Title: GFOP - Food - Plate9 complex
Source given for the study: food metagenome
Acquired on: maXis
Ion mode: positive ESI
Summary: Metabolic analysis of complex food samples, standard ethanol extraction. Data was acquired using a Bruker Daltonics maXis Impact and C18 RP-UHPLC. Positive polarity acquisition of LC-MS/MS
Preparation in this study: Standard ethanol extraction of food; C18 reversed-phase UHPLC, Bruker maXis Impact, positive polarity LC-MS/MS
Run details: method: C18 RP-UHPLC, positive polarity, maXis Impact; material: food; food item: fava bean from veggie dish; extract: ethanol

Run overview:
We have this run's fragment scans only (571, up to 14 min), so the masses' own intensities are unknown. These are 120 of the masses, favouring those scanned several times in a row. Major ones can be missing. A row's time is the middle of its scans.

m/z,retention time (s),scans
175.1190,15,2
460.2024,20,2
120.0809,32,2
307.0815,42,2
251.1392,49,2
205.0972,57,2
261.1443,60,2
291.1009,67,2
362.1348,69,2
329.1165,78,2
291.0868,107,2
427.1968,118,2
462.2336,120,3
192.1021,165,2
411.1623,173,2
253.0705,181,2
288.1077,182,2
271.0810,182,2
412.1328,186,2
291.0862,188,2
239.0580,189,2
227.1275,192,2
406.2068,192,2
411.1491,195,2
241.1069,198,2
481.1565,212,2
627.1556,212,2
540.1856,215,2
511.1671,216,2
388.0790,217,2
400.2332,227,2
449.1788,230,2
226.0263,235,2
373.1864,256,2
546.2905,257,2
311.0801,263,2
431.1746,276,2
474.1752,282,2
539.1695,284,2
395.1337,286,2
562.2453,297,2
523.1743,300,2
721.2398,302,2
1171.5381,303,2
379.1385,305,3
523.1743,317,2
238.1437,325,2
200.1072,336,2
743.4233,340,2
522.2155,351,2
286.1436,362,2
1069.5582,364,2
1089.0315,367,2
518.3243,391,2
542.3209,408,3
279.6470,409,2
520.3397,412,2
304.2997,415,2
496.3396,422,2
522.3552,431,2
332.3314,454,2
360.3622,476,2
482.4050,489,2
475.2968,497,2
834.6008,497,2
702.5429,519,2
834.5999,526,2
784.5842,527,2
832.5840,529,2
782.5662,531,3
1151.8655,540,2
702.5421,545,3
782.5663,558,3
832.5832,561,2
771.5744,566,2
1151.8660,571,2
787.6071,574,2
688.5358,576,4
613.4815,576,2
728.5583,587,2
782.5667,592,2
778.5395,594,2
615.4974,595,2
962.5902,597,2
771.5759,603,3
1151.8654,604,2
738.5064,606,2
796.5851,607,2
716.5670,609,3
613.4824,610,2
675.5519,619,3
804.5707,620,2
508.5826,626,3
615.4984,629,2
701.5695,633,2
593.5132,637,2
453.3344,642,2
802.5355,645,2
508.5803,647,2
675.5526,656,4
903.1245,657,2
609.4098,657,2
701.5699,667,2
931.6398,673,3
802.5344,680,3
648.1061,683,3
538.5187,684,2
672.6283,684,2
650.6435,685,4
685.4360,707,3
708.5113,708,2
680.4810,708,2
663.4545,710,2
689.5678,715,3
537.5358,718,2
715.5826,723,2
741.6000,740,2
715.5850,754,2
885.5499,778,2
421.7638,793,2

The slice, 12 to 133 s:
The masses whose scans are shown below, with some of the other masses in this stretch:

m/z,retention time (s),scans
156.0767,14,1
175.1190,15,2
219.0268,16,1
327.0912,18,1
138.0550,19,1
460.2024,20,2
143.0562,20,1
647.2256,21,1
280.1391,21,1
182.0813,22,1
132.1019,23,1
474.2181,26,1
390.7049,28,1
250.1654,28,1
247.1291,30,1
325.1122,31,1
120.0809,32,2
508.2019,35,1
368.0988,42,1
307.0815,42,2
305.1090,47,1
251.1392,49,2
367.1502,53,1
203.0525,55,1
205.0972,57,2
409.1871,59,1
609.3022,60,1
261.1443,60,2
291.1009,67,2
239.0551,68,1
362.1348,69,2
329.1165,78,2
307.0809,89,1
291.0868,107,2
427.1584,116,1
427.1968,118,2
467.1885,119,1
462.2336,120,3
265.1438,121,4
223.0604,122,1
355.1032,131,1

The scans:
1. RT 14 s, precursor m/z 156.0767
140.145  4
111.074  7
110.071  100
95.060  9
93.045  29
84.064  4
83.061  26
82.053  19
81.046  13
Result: histidine, C6H9N3O2, [M+H]+, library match (level 2). SMILES NC(Cc1cnc[nH]1)C(=O)O. Belongs to Organic acids and derivatives / Carboxylic acids and derivatives.
Peak assignments: 83.061 C4H7N2+ (*Cc1cnc[nH]1); 93.045 C5H5N2+ loss of CH5NO2; 95.060 C5H7N2+ loss of CH3NO2; 110.071 C5H8N3+ histidine immonium

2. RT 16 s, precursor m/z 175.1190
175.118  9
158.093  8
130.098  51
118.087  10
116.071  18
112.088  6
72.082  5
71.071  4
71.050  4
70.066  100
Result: [M+H]+ of C6H14N4O2, probably Arginine, NC(N)=NCCCC(N)C(=O)O.

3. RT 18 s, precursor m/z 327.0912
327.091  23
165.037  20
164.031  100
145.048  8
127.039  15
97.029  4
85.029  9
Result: [M+Na]+ of C10H16N4O7; probably Vicine, Nc1nc(N)c(OC2OC(CO)C(O)C(O)C2O)c(=O)[nH]1 or a near isomer. Class: Organooxygen compounds.
Peak assignments: 85.029 C4H5O2+; 127.039 C6H7O3+; 145.048 C5H6N4Na+ loss of C5H10O7; 164.031 C3H6N3O5+ loss of C7H10NNaO2; 327.091 C10H16N4NaO7+ precursor

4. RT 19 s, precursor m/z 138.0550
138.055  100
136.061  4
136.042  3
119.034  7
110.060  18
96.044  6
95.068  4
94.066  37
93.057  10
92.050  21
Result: Composition C7H8NO2+; not identified further. Class: Pyridines and derivatives.
Peak assignments: 92.050 C6H6N+ loss of CH2O2; 93.057 C6H7N+•; 94.066 C6H8N+ loss of CO2; 96.044 C5H6NO+ loss of C2H2O; 110.060 C6H8NO+ loss of CO; 138.055 C7H8NO2+ precursor

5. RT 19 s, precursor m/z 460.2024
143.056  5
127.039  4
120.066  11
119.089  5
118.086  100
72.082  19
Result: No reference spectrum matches. No formula scored well. By mass alone: 120.066 C4H10NO3+, 118.086 C5H12NO2+.

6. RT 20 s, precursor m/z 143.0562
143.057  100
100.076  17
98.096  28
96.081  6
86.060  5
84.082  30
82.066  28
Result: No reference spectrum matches. No formula scored well. By mass alone: 86.060 C4H8NO+.

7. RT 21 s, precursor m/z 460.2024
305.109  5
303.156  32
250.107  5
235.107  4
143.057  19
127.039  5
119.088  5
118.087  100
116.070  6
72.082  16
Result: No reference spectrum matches. No formula scored well. By mass alone: 127.039 C6H7O3+, 118.087 C5H12NO2+, 116.070 C5H10NO2+.

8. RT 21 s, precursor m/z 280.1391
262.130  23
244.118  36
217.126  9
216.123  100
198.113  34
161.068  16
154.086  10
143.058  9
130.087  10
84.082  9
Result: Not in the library, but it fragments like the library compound (CC(C)(C)C(N)C(=O)OCC(=O)C(O)C(O)C(O)CO) offset by -14.0157 = -CH2. So [M+H]+ of C11H21NO7. The scaffold is a hypothesis.
Peak assignments: 84.082 C5H10N+ loss of C6H12O7; 130.087 C6H12NO2+ loss of C5H10O5; 154.086 C8H12NO2+; 198.113 C10H16NO3+; 216.123 C10H18NO4+ loss of CH2O2 + H2O; 244.118 C11H18NO5+ loss of 2 H2O; 262.130 C11H20NO6+ loss of H2O

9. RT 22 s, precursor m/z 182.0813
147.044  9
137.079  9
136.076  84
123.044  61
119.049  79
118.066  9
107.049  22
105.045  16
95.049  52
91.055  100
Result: Neutral formula C9H11NO3 ([M+H]+); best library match Tyrosine, SMILES NC(Cc1ccc(O)cc1)C(=O)O. Belongs to Organic acids and derivatives / Carboxylic acids and derivatives.
Peak assignments: 91.055 C7H7+ benzyl/tropylium; 95.049 C6H7O+ (*c1ccc(O)cc1); 107.049 C7H7O+ hydroxybenzyl; 118.066 C8H8N+ loss of CH2O2 + H2O; 119.049 C8H7O+ loss of CH5NO2; 123.044 C7H7O2+ loss of C2H5NO; 136.076 C8H10NO+ tyrosine immonium; 147.044 C9H7O2+ loss of H2O + NH3

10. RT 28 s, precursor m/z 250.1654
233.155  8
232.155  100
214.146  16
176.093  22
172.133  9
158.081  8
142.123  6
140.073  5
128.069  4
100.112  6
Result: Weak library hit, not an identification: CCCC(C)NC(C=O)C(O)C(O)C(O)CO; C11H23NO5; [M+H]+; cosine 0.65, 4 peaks. Formula candidates: C11H24NO5+ 0.81. Top candidate: [M+H]+ of C11H23NO5. Under C11H24NO5+: assigned product ions: 232.155 C11H22NO4+, 172.133 C9H18NO2+, 142.123 C8H16NO+, 100.112 C6H14N+. Mass differences fit H2O to 232.155.

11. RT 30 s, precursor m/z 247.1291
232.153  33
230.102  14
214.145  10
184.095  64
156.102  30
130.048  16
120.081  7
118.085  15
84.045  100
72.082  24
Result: Ion formula probably C10H19N2O5+. The call may need more than this one scan.
Peak assignments: 72.082 C4H10N+ loss of C6H9NO5; 84.045 C4H6NO+ loss of C6H13NO4; 120.081 C8H10N+; 156.102 C8H14NO2+ loss of C2H5NO3; 230.102 C10H16NO5+ loss of NH3

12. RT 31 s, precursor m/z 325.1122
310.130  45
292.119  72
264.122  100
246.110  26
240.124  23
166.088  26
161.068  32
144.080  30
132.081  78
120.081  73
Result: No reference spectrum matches. No formula scored well. By mass alone: 144.080 C10H10N+, 132.081 C9H10N+, 120.081 C8H10N+. Often a marker: 120.081 (phenylalanine immonium); isomers are possible.

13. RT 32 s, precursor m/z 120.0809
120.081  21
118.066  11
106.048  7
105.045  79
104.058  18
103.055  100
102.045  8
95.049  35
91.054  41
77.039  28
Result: Composition C8H10N+; not identified further.
Peak assignments: 77.039 C6H5+ loss of C2H5N; 91.054 C7H7+ loss of CH3N; 103.055 C8H7+ loss of NH3; 120.081 C8H10N+ precursor

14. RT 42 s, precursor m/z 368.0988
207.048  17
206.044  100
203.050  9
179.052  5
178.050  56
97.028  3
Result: C16H18NO9+; most likely C16H17NO9 as [M+H]+. No structure assigned.

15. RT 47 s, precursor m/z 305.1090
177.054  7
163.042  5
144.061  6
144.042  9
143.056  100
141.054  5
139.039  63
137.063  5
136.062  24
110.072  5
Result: [M+H]+ of C10H16N4O7; a weak lead is Vicine, Nc1nc(N)c(OC2OC(CO)C(O)C(O)C2O)c(=O)[nH]1 or something close to it.
Peak assignments: 110.072 C5H8N3+ loss of C5H9NO7; 136.062 C7H8N2O+•; 139.039 C7H7O3+ loss of C3H10N4O4; 143.056 C4H7N4O2+ loss of C6H10O5

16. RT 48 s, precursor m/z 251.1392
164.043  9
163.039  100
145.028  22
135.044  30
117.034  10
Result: [M+H]+ of C13H18N2O3, probably Caffeoyl putrescin, NCCCCNC(=O)C=Cc1ccc(O)c(O)c1. Class: Cinnamic acids and derivatives.
Peak assignments: 117.034 C8H5O+ loss of C5H14N2O2; 135.044 C8H7O2+ (*C=Cc1ccc(O)c(O)c1); 163.039 C9H7O3+ caffeoyl acylium
Possible structures for C13H18N2O3 [M+H]+ (probability): Caffeoyl putrescin, NCCCCNC(=O)C=Cc1ccc(O)c(O)c1 (0.88); not listed (0.12)

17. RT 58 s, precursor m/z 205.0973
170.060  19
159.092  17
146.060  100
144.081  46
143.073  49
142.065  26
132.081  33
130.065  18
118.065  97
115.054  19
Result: Tryptophan, C11H12N2O2, [M+H]+, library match (level 2). SMILES NC(Cc1c[nH]c2ccccc12)C(=O)O. Belongs to Organoheterocyclic compounds / Indoles and derivatives.
Peak assignments: 115.054 C9H7+ loss of C2H6N2O2; 118.065 C8H8N+ (*c1c[nH]c2ccccc12); 130.065 C9H8N+ indolylmethyl (quinolinium); 132.081 C9H10N+ (*Cc1c[nH]c2ccccc12); 142.065 C10H8N+ loss of CH5NO2; 143.073 C10H9N+•; 144.081 C10H10N+ loss of CH3NO2; 146.060 C9H8NO+ loss of C2H5NO; 159.092 C10H11N2+ tryptophan immonium; 170.060 C11H8NO+ loss of H2O + NH3

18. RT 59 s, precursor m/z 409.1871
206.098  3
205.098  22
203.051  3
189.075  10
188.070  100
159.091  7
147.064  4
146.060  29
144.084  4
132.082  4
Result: Elutes with scan 17, and together they fit one molecule, C11H12N2O2, as [M+H]+ there and [2M+H]+ here. The ion is then C22H25N4O4+.
Peak assignments: 132.082 C9H10N+; 146.060 C9H8NO+; 159.091 C10H11N2+; 188.070 C11H10NO2+

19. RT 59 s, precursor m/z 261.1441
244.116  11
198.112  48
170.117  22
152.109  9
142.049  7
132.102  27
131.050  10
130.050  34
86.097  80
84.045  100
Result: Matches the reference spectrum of gamma-Glutamylleucine. Formula C11H20N2O5, ion [M+H]+, structure CC(C)CC(NC(=O)CCC(N)C(=O)O)C(=O)O. Regioisomers cannot be ruled out by MS2. Belongs to Organic acids and derivatives > Carboxylic acids and derivatives.
Peak assignments: 84.045 C4H6NO+ loss of C7H15NO4; 86.097 C5H12N+ loss of C6H9NO5; 130.050 C5H8NO3+ loss of C6H13NO2; 132.102 C6H14NO2+ loss of C5H7NO3; 142.049 C6H8NO3+ loss of C5H13NO2; 198.112 C10H16NO3+ loss of CH5NO2

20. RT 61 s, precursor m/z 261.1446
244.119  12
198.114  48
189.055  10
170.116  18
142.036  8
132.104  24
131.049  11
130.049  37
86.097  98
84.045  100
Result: [M+H]+ of C11H20N2O5; a weak lead is gamma-Glutamylleucine, CC(C)CC(NC(=O)CCC(N)C(=O)O)C(=O)O or something close to it. Class: Carboxylic acids and derivatives.
Peak assignments: 84.045 C4H6NO+ loss of C7H15NO4; 86.097 C5H12N+ loss of C6H9NO5; 130.049 C5H8NO3+ loss of C6H13NO2; 131.049 C9H7O+; 198.114 C10H16NO3+ loss of CH5NO2; 244.119 C11H18NO5+ loss of NH3

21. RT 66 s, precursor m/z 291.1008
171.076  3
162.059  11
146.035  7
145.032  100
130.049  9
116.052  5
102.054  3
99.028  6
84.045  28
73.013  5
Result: [M+H]+ of C11H18N2O5S; best candidate, uncertain: CC=CSCC(NC(=O)CCC(N)C(=O)O)C(=O)O. Class: Carboxylic acids and derivatives.
Peak assignments: 84.045 C4H6NO+; 116.052 C5H10NS+ loss of C6H9NO5; 130.049 C5H8NO3+ loss of C6H11NO2S; 145.032 C6H9O2S+ loss of C5H10N2O3; 162.059 C6H12NO2S+ loss of C5H7NO3
Possible structures for C11H18N2O5S [M+H]+ (probability): CC=CSCC(NC(=O)CCC(N)C(=O)O)C(=O)O (0.65); not listed (0.35)

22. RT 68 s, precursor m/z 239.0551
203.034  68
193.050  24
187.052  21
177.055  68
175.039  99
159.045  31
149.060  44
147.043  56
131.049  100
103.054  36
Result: Composition C11H11O6+; not identified further.
Peak assignments: 103.054 C8H7+ loss of C3H4O6; 131.049 C9H7O+ loss of C2H4O5; 149.060 C9H9O2+ loss of C2H2O4; 159.045 C10H7O2+ loss of CH4O4; 175.039 C10H7O3+ loss of CH2O2 + H2O; 177.055 C10H9O3+ loss of CH2O3; 193.050 C10H9O4+ loss of CH2O2; 203.034 C11H7O4+ loss of 2 H2O

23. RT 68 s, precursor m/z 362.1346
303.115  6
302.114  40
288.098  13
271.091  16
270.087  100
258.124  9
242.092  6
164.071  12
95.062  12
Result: C17H20N3O6+; most likely C17H19N3O6 as [M+H]+. No structure assigned.
Peak assignments: 164.071 C9H10NO2+ loss of C8H10N2O4; 242.092 C13H12N3O2+ loss of C4H8O4; 258.124 C14H16N3O2+ loss of C3H4O4; 270.087 C14H12N3O3+ loss of C3H8O3; 288.098 C14H14N3O4+ loss of C3H6O2; 302.114 C15H16N3O4+ loss of C2H4O2
Possible structures for C17H19N3O6 [M+H]+ (probability): CON=C(C)c1cccc(Oc2nc(OC)cc(OC)n2)c1C(=O)OC (0.18); COC(=O)CC1(C(=O)OC)NC(c2cccnc2)C2C(=O)N(C)C(=O)C21 (0.03); not listed (0.79)

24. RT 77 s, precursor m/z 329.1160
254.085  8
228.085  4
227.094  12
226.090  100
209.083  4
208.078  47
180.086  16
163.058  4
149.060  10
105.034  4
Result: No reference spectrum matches. Formula candidates: C14H21N2O5S+ 0.14.

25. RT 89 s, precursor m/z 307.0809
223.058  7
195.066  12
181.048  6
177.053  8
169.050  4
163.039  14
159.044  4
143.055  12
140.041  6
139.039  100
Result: Neutral formula C15H14O7 ([M+H]+); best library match Epigallocatechin, SMILES Oc1cc(O)c2c(c1)OC(c1cc(O)c(O)c(O)c1)C(O)C2. (Flavonoids).
Peak assignments: 139.039 C7H7O3+ loss of C8H8O4; 159.044 C10H7O2+ loss of C5H8O5; 163.039 C9H7O3+ loss of C6H8O4; 169.050 C8H9O4+ loss of C7H6O3; 195.066 C10H11O4+ loss of C5H4O3

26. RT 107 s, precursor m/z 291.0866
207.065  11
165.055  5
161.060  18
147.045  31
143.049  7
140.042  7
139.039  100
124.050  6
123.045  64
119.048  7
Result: Putatively epicatechin (C15H14O6, [M+H]+): c12c(O)cc(O)cc1OC(c1ccc(O)c(O)c1)C(O)C2 Alternative with the same formula: 3`,4,4`,5,7-Pentahydroxyflavan (Oc1cc(O)c2c(c1)OC(c1ccc(O)c(O)c1)CC2O). Belongs to Phenylpropanoids and polyketides / Flavonoids.
Peak assignments: 123.045 C7H7O2+ loss of C8H8O4; 139.039 C7H7O3+ loss of C8H8O3; 143.049 C10H7O+ loss of C5H8O5; 147.045 C9H7O2+ loss of C6H8O4; 161.060 C10H9O2+ loss of C5H6O4; 165.055 C9H9O3+ loss of C6H6O3; 207.065 C11H11O4+ loss of C4H4O2

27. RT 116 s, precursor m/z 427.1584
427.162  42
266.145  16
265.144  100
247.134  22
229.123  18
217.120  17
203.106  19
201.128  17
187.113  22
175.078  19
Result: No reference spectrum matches. No formula scored well.

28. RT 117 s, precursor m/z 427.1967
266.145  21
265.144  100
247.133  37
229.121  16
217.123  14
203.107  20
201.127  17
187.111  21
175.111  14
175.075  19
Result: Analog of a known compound (CC(C=CC1(O)C2(C)COC1(C)CC(OC1OC(CO)C(O)C(O)C1O)C2)=CC(=O)O); mass difference -18.0106, -H2O. That gives C21H31O9+. The link is tentative.
Peak assignments: 175.075 C11H11O2+; 187.111 C13H15O+; 201.127 C14H17O+; 217.123 C14H17O2+; 247.133 C15H19O3+ loss of C6H12O6; 265.144 C15H21O4+ loss of C6H10O5

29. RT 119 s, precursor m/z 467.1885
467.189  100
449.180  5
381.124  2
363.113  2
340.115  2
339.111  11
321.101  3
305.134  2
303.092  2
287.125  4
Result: C21H32NaO10+; most likely C21H32O10 as [M+Na]+. No structure assigned.

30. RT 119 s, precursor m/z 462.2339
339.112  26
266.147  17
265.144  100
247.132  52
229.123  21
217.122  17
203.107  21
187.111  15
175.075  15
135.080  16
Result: Comes out with scan 29, and together they fit one molecule, C21H32O10, as [M+Na]+ there and [M+NH4]+ here. [M+NH4]+ of C21H32O10; a weak lead is dihydrophaseic acid 4-O-glucoside, CC(C=CC1(O)C2(C)COC1(C)CC(OC1OC(CO)C(O)C(O)C1O)C2)=CC(=O)O or something close to it. Class: Prenol lipids.
Peak assignments: 135.080 C9H11O+; 175.075 C11H11O2+; 187.111 C13H15O+; 203.107 C13H15O2+; 217.122 C14H17O2+; 229.123 C15H17O2+; 247.132 C15H19O3+; 265.144 C15H21O4+ loss of C6H15NO6
Possible structures for C21H32O10 [M+NH4]+ (probability): dihydrophaseic acid 4-O-glucoside, CC(C=CC1(O)C2(C)COC1(C)CC(OC1OC(CO)C(O)C(O)C1O)C2)=CC(=O)O (0.42); CC1C2(OC3OC(CO)C(O)C(O)C3O)CC34CC(=O)OC3(CC(O)C4C)C1(C)CO2 (0.11); not listed (0.47)

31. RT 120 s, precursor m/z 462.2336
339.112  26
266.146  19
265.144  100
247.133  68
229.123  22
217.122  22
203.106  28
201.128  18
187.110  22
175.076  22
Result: Comes out with scan 29, and together they fit one molecule, C21H32O10, as [M+Na]+ there and [M+NH4]+ here. So this ion is probably C21H36NO10+.
Peak assignments: 175.076 C11H11O2+; 201.128 C14H17O+; 203.106 C13H15O2+; 217.122 C14H17O2+; 229.123 C15H17O2+; 247.133 C15H19O3+; 265.144 C15H21O4+ loss of C6H15NO6

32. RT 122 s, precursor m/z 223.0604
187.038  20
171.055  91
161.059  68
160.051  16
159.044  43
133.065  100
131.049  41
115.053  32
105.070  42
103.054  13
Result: Composition C11H11O5+; not identified further.
Peak assignments: 103.054 C8H7+ loss of C3H4O5; 105.070 C8H9+ loss of C3H2O5; 115.053 C9H7+ loss of C2H4O5; 131.049 C9H7O+ loss of C2H4O4; 133.065 C9H9O+ loss of C2H2O4; 159.044 C10H7O2+ loss of CH2O2 + H2O; 160.051 C10H8O2+•; 161.059 C10H9O2+ loss of CH2O3

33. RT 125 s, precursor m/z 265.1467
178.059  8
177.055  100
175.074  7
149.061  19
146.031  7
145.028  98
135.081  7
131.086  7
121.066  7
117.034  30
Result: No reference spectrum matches. No formula scored well. By mass alone: 131.086 C10H11+.

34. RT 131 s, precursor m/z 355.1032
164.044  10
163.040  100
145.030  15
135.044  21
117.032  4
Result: C16H18O9, seen as [M+H]+. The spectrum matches Chlorogenic Acid, O=C(C=Cc1ccc(O)c(O)c1)OC1CC(O)(C(=O)O)CC(O)C1O (MSI level 2). Could also be Cryptochlorogenic acid (O=C(C=Cc1ccc(O)c(O)c1)OC1C(O)CC(O)(C(=O)O)CC1O). (Organic oxygen compounds / Organooxygen compounds).
Peak assignments: 135.044 C8H7O2+; 163.040 C9H7O3+ loss of C7H12O6

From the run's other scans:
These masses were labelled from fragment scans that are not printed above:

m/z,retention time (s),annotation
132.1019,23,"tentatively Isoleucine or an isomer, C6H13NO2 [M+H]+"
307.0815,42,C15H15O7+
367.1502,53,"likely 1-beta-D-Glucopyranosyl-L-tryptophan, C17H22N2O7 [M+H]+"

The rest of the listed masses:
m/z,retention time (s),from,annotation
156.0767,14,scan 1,"putatively histidine, C6H9N3O2 [M+H]+"
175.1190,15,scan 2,"likely Arginine, C6H14N4O2 [M+H]+"
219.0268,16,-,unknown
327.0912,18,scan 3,"likely Vicine or an isomer, C10H16N4O7 [M+Na]+"
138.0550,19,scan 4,C7H8NO2+
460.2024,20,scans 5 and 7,unknown
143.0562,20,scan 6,unknown
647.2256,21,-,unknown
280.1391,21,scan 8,probably C11H21NO7 [M+H]+
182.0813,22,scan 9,"putatively Tyrosine, C9H11NO3 [M+H]+"
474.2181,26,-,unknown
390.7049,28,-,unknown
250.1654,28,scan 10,unknown
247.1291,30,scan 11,tentatively C10H19N2O5+
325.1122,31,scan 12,unknown
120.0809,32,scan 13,C8H10N+
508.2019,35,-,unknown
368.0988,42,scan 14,probably C16H17NO9 [M+H]+
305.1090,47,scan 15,"tentatively Vicine or an isomer, C10H16N4O7 [M+H]+"
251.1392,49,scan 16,"likely Caffeoyl putrescin, C13H18N2O3 [M+H]+"
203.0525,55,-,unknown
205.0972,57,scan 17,"putatively Tryptophan, C11H12N2O2 [M+H]+"
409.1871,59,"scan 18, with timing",probably [2M+H]+ of the molecule that gives 205.0972 (putatively Tryptophan)
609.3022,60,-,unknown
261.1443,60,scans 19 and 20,"putatively gamma-Glutamylleucine or an isomer, C11H20N2O5 [M+H]+"
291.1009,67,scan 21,"tentatively CC=CSCC(NC(=O)CCC(N)C(=O)O)C(=O)O, C11H18N2O5S [M+H]+"
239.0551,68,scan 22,C11H11O6+
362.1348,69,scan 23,probably C17H19N3O6 [M+H]+
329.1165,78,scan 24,unknown
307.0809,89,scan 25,"putatively Epigallocatechin, C15H14O7 [M+H]+"
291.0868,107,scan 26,"putatively epicatechin or an isomer, C15H14O6 [M+H]+"
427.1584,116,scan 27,unknown
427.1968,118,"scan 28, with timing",probably [M+H-H2O]+ of the molecule that gives 462.2336 (tentatively dihydrophaseic acid 4-O-glucoside or an isomer)
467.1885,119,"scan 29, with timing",probably [M+Na]+ of the molecule that gives 462.2336 (tentatively dihydrophaseic acid 4-O-glucoside or an isomer)
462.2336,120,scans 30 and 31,"tentatively dihydrophaseic acid 4-O-glucoside or an isomer, C21H32O10 [M+NH4]+"
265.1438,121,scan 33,unknown
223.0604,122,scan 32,C11H11O5+
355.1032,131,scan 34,"putatively Chlorogenic Acid or an isomer, C16H18O9 [M+H]+"

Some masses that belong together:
- At 57 s, 2 masses probably come from one molecule, putatively Tryptophan (C11H12N2O2): 205.0972 [M+H]+ and 409.1871 [2M+H]+.
- At 120 s, 3 masses probably come from one molecule, tentatively dihydrophaseic acid 4-O-glucoside or an isomer (C21H32O10): 462.2336 [M+NH4]+, 467.1885 [M+Na]+ and 427.1968 [M+H-H2O]+.